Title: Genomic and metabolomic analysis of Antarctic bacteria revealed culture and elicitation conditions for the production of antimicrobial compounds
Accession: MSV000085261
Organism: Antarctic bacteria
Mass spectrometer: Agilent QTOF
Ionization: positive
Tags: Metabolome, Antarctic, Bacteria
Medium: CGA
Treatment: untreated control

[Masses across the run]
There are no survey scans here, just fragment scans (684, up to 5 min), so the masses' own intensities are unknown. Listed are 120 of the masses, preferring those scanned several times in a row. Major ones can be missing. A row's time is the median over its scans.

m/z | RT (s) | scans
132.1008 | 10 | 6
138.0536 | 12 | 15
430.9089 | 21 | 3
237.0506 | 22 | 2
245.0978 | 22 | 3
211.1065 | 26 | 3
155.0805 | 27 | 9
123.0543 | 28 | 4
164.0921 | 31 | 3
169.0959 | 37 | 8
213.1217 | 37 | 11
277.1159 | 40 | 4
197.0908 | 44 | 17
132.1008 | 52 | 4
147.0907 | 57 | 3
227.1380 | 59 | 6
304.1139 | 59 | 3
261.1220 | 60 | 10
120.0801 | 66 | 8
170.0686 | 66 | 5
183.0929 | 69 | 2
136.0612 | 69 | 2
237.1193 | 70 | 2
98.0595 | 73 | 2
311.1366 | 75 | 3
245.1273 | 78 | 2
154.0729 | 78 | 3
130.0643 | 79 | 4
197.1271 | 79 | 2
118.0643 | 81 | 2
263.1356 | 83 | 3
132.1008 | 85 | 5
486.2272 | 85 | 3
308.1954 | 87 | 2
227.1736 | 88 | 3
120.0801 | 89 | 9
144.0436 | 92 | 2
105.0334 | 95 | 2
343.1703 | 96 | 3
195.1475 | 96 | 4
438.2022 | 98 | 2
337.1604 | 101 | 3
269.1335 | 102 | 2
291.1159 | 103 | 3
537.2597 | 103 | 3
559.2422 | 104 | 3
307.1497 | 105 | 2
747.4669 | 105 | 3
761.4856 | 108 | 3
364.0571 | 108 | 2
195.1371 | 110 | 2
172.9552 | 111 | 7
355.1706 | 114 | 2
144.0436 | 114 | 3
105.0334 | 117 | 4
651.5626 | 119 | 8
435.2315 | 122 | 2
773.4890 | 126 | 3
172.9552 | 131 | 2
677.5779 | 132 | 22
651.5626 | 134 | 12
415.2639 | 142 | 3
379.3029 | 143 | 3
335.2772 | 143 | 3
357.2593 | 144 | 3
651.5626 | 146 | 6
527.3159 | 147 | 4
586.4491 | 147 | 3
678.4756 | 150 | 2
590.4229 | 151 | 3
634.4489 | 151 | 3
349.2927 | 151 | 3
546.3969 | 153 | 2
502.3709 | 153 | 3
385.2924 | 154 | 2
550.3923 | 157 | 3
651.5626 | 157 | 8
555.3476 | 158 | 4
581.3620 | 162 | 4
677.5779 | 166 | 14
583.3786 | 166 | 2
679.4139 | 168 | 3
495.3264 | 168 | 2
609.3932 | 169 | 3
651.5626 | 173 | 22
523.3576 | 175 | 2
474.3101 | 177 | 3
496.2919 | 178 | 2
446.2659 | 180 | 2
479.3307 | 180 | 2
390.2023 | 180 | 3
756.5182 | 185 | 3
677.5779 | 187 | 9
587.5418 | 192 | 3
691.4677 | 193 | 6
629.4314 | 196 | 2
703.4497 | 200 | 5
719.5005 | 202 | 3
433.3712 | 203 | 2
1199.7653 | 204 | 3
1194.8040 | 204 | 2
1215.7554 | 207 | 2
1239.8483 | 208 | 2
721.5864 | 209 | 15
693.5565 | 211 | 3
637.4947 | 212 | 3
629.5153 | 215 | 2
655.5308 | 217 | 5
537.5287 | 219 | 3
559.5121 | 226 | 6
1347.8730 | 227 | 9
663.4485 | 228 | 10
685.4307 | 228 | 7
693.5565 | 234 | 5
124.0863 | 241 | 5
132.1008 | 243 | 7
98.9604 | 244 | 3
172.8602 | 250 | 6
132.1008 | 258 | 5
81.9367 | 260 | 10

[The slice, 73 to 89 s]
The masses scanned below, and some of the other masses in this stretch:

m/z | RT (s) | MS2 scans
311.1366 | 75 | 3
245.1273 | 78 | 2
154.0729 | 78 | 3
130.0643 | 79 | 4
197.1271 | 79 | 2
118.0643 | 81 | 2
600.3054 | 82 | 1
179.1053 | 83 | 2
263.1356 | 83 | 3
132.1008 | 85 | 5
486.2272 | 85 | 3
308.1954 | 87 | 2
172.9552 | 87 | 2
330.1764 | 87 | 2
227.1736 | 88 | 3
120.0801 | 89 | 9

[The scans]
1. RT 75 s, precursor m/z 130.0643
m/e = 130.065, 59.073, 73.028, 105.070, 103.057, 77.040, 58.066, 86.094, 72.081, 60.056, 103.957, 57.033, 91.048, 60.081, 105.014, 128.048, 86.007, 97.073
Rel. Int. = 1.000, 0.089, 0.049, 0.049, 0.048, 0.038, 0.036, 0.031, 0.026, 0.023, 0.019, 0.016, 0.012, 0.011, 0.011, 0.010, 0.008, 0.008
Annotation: The ion is C9H8N+. This scan alone may not settle the call.

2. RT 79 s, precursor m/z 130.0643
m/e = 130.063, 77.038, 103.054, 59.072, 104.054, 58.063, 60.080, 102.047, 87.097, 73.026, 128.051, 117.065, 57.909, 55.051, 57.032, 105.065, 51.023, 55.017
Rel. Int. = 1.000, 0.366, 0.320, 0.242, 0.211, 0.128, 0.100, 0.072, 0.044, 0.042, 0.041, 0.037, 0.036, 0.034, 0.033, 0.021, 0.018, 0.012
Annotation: Neutral losses: HCN to 103.054. No confident formula. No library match.

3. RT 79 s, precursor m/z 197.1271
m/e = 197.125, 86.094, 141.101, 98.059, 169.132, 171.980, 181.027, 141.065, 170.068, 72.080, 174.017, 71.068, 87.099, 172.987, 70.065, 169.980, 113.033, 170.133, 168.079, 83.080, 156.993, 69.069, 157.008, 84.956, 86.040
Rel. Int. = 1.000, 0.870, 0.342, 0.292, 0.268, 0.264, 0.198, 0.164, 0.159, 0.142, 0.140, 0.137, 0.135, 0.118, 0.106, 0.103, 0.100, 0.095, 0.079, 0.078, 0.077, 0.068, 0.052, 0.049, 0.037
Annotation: Neutral losses: CO to 169.132, C4H8 to 141.065. Fragments with one fitting formula: 113.033 C4H5N2O2+, 72.080 C4H10N+, 70.065 C4H8N+, 69.069 C5H9+. No confident formula. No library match.

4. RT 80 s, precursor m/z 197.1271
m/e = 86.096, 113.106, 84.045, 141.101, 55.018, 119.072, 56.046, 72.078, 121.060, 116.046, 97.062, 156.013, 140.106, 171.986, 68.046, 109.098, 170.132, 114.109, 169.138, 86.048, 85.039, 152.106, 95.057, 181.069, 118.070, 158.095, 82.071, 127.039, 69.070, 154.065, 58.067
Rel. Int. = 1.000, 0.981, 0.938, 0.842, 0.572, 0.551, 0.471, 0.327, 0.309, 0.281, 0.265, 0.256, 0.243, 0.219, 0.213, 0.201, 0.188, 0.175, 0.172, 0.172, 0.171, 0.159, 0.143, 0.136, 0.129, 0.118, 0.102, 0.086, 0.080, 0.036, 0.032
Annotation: [M+H]+ of C10H16N2O2; best candidate, uncertain: Fasoracetam, O=C1CCC(C(=O)N2CCCCC2)N1. (p = 0.58).
Candidates, with the chance of each:
  Fasoracetam, O=C1CCC(C(=O)N2CCCCC2)N1 as [M+H]+ (0.58)
  CC(C)CC1NC(=O)C(C(C)O)NC1=O as [M+H-H2O]+ (0.05)
  CC(C)CC1C(=O)NC2CCC(=O)N21 as [M+H]+ (0.04)
  none of these (0.33)
Peak assignments:
  55.018: C3H3O+
  69.070: C5H9+
  84.045: C4H6NO+
  85.039: C3H5N2O+
  86.096: C5H12N+
  113.106: C6H13N2+ loss of C4H4O2
  140.106: C8H14NO+ loss of C2H3NO
  141.101: C7H13N2O+ loss of C3H4O
  152.106: C9H14NO+ loss of CH3NO

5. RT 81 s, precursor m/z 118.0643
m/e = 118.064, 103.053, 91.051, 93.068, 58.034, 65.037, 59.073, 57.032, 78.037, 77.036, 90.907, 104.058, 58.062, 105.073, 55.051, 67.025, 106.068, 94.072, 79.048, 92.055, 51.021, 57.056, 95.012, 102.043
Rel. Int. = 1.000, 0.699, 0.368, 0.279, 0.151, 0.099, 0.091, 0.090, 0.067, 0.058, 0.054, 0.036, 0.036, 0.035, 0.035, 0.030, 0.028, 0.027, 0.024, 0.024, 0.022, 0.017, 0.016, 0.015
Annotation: The ion is C8H8N+. This scan alone may not settle the call.

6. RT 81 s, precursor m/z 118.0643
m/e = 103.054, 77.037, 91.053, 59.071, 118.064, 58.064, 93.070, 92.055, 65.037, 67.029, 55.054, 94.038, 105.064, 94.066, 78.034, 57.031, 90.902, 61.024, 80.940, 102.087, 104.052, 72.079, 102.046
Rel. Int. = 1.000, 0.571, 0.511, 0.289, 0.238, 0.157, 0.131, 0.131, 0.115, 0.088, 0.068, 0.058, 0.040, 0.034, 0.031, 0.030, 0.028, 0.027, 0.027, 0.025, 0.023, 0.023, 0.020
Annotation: Tentative composition C8H8N+. This scan alone may not settle the call.

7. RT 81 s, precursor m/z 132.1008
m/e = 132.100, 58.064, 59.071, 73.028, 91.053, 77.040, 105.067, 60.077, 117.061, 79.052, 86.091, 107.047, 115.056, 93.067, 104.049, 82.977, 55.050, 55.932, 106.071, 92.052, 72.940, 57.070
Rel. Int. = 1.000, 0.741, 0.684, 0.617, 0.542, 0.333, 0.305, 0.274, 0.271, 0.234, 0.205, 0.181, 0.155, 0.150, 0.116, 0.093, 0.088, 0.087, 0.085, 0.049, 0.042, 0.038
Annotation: The ion is C6H14NO2+.

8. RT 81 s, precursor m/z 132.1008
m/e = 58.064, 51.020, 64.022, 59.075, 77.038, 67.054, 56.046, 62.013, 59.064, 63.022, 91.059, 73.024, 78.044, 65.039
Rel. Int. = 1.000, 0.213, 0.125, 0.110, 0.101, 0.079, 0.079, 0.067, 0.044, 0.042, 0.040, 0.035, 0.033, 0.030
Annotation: The ion is C6H14NO2+. This scan alone may not settle the call. (p = 0.97).
Peak assignments:
  58.064: C3H8N+ loss of C3H6O2
  63.022: C5H3+
  67.054: C5H7+

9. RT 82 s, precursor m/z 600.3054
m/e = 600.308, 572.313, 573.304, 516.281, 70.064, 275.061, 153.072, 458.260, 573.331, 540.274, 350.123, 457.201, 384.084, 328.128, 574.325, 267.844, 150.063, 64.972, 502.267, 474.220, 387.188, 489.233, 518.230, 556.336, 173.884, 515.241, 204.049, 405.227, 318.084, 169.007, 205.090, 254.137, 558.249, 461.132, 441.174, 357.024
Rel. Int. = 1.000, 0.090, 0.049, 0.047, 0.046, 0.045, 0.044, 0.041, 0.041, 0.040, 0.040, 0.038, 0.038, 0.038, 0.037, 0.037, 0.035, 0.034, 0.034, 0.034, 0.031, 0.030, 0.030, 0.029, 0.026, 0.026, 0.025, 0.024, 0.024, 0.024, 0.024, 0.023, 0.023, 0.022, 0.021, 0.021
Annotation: Neutral losses: CO to 572.313. Fragments with one fitting formula: 70.064 C4H8N+. No confident formula. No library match.

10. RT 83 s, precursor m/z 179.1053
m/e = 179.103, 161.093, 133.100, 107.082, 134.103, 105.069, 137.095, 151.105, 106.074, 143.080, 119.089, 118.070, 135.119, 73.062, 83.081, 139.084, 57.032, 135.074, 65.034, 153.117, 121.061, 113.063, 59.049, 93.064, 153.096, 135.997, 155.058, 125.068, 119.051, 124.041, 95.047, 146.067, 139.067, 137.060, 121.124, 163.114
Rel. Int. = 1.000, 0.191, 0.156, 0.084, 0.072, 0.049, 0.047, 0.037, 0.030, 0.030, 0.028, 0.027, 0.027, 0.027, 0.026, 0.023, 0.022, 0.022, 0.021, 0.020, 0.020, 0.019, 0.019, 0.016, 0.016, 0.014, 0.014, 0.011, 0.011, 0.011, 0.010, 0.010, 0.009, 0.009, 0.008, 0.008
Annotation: Neutral losses: C2H2O to 137.095, CH2O2 to 133.100. Fragments with one fitting formula: 59.049 C3H7O+. No confident formula. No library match.

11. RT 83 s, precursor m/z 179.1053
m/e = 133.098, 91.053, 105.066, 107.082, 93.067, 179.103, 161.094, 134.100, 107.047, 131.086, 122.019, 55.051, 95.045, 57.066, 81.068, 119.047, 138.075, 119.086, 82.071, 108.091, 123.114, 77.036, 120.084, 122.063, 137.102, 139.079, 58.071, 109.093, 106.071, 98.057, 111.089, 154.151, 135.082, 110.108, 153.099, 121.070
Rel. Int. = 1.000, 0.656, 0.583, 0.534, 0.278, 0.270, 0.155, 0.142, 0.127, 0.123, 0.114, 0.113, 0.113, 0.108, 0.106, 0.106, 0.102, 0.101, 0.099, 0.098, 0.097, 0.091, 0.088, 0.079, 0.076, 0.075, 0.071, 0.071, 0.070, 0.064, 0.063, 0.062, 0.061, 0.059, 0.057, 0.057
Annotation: The ion is C11H15O2+. This scan alone may not settle the call. Some main peaks are unassigned, so the spectrum may be mixed.

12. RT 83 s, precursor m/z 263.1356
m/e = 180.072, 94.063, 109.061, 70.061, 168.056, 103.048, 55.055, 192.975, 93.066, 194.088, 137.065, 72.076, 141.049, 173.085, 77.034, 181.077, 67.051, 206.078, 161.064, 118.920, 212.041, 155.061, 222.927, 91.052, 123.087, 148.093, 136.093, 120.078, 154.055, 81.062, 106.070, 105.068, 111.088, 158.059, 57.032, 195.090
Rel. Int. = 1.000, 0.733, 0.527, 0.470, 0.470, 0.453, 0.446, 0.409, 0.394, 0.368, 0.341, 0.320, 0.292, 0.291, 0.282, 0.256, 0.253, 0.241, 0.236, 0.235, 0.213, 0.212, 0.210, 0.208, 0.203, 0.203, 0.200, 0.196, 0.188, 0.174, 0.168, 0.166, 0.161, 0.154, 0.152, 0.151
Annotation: Fragments with one fitting formula: 57.032 C3H5O+, 55.055 C4H7+. No confident formula. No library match.

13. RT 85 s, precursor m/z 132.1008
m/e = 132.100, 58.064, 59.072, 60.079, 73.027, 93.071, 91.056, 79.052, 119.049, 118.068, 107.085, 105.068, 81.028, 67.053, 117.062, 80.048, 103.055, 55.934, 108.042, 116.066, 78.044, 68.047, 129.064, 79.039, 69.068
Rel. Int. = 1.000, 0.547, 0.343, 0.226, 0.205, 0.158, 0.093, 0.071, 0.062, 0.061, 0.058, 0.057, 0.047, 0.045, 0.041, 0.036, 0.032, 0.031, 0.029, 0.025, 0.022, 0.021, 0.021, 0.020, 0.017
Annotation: The ion is C6H14NO2+. This scan alone may not settle the call. (p = 0.98).
Candidates, with the chance of each:
  (2-hydroxy-3-oxopropyl)-trimethylazanium, C[N+](C)(C)CC(O)C=O as [M]+ (0.17)
  Beta-alanine betaine, C[N+](C)(C)CCC(=O)[O-] as [M+H]+ (0.13)
  none of these (0.70)
Peak assignments:
  58.064: C3H8N+ loss of C3H6O2
  67.053: C5H7+
  73.027: C3H5O2+ loss of C3H9N
  132.100: precursor

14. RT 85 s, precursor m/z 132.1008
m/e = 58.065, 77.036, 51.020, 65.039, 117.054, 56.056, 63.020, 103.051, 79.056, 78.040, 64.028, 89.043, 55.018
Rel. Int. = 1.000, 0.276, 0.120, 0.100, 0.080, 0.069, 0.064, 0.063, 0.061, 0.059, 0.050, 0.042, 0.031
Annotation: The ion is C6H14NO2+. This scan alone may not settle the call. (p = 0.98).
Candidates, with the chance of each:
  (3-hydroxy-2-oxopropyl)-trimethylazanium, C[N+](C)(C)CC(=O)CO as [M]+ (0.04)
  Alanine betaine, CC(C(=O)[O-])[N+](C)(C)C as [M]+ (0.04)
  (2-methoxy-2-oxoethyl)-trimethylazanium, COC(=O)C[N+](C)(C)C as [M]+ (0.03)
  none of these (0.89)
Peak assignments:
  58.065: C3H8N+ loss of C3H6O2
  65.039: C5H5+

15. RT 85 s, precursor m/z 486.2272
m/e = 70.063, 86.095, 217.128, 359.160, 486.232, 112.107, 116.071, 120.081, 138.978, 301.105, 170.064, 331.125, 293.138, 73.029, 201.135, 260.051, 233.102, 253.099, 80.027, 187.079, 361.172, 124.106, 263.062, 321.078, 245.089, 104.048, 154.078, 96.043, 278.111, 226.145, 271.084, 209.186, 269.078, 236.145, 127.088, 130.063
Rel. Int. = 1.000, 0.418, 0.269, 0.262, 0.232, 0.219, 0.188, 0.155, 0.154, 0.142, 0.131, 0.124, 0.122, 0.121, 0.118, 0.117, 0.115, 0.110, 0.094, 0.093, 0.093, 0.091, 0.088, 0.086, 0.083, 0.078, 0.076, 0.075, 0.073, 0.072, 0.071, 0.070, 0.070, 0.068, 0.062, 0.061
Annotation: Fragments with one fitting formula: 127.088 C6H11N2O+, 116.071 C5H10NO2+, 86.095 C5H12N+, 73.029 C3H5O2+, 70.063 C4H8N+. No confident formula. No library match.

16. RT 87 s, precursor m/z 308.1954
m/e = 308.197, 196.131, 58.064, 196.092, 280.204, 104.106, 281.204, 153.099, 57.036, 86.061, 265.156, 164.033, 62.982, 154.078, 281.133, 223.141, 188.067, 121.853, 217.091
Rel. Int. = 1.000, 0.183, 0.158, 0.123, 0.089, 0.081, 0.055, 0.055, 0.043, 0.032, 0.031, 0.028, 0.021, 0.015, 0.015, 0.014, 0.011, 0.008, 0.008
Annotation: C16H26N3O3+; most likely C16H25N3O3 as [M+H]+. No structure assigned. This scan alone may not settle the call. (p = 0.77).
Peak assignments:
  58.064: C3H8N+
  86.061: C4H8NO+
  104.106: C5H14NO+
  164.033: C8H6NO3+
  196.131: C11H18NO2+
  265.156: C14H21N2O3+ loss of C2H5N
  308.197: precursor

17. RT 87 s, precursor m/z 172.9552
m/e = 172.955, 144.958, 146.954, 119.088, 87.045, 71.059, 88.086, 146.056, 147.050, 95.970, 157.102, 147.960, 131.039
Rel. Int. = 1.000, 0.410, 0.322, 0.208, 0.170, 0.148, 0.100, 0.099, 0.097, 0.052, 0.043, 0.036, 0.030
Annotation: Tentative composition C7H3Cl2O+. Possibly formed in the source.

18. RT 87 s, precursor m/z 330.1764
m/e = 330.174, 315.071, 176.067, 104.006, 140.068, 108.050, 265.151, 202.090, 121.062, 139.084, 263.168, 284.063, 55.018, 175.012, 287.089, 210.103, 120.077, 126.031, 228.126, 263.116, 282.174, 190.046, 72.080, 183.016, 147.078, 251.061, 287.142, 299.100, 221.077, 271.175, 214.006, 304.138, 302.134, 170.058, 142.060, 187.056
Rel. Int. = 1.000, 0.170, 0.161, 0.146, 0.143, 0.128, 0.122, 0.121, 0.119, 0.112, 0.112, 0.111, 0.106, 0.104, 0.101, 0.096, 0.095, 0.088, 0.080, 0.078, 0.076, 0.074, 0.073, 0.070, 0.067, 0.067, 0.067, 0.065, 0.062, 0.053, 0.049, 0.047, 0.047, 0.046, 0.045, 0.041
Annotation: Comes out with scan 16, and the two masses fit one molecule, C16H25N3O3, as [M+H]+ there and [M+Na]+ here. That would make the ion C16H25N3NaO3+.
Peak assignments:
  55.018: C3H3O+
  72.080: C4H10N+
  139.084: C5H12N2NaO+
  140.068: C5H11NNaO2+
  147.078: C8H12NaO+
  176.067: C8H11NNaO2+
  190.046: C8H9NNaO3+
  210.103: C13H12N3+
  271.175: C15H24N2NaO+ loss of CHNO2
  330.174: precursor

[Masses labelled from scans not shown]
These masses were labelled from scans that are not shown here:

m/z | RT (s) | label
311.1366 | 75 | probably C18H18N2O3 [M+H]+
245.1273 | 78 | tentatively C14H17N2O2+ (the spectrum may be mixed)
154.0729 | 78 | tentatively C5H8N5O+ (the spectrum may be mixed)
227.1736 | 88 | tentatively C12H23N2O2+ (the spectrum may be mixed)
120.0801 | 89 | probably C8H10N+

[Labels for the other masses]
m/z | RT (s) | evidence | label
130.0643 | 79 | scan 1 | probably C9H8N+
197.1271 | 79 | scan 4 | tentatively Fasoracetam, C10H16N2O2 [M+H]+
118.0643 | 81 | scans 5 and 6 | probably C8H8N+
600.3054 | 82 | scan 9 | unknown
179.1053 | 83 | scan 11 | probably C11H15O2+ (the spectrum may be mixed)
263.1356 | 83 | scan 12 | unknown
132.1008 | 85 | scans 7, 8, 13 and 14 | probably C6H14NO2+
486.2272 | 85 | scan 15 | unknown
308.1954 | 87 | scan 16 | probably C16H25N3O3 [M+H]+
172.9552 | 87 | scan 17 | tentatively C7H3Cl2O+
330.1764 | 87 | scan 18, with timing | probably [M+Na]+ of the molecule that gives 308.1954 (C16H25N3O3)

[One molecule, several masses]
- At 87 s, 2 masses probably come from one molecule, C16H25N3O3: 308.1954 [M+H]+ and 330.1764 [M+Na]+.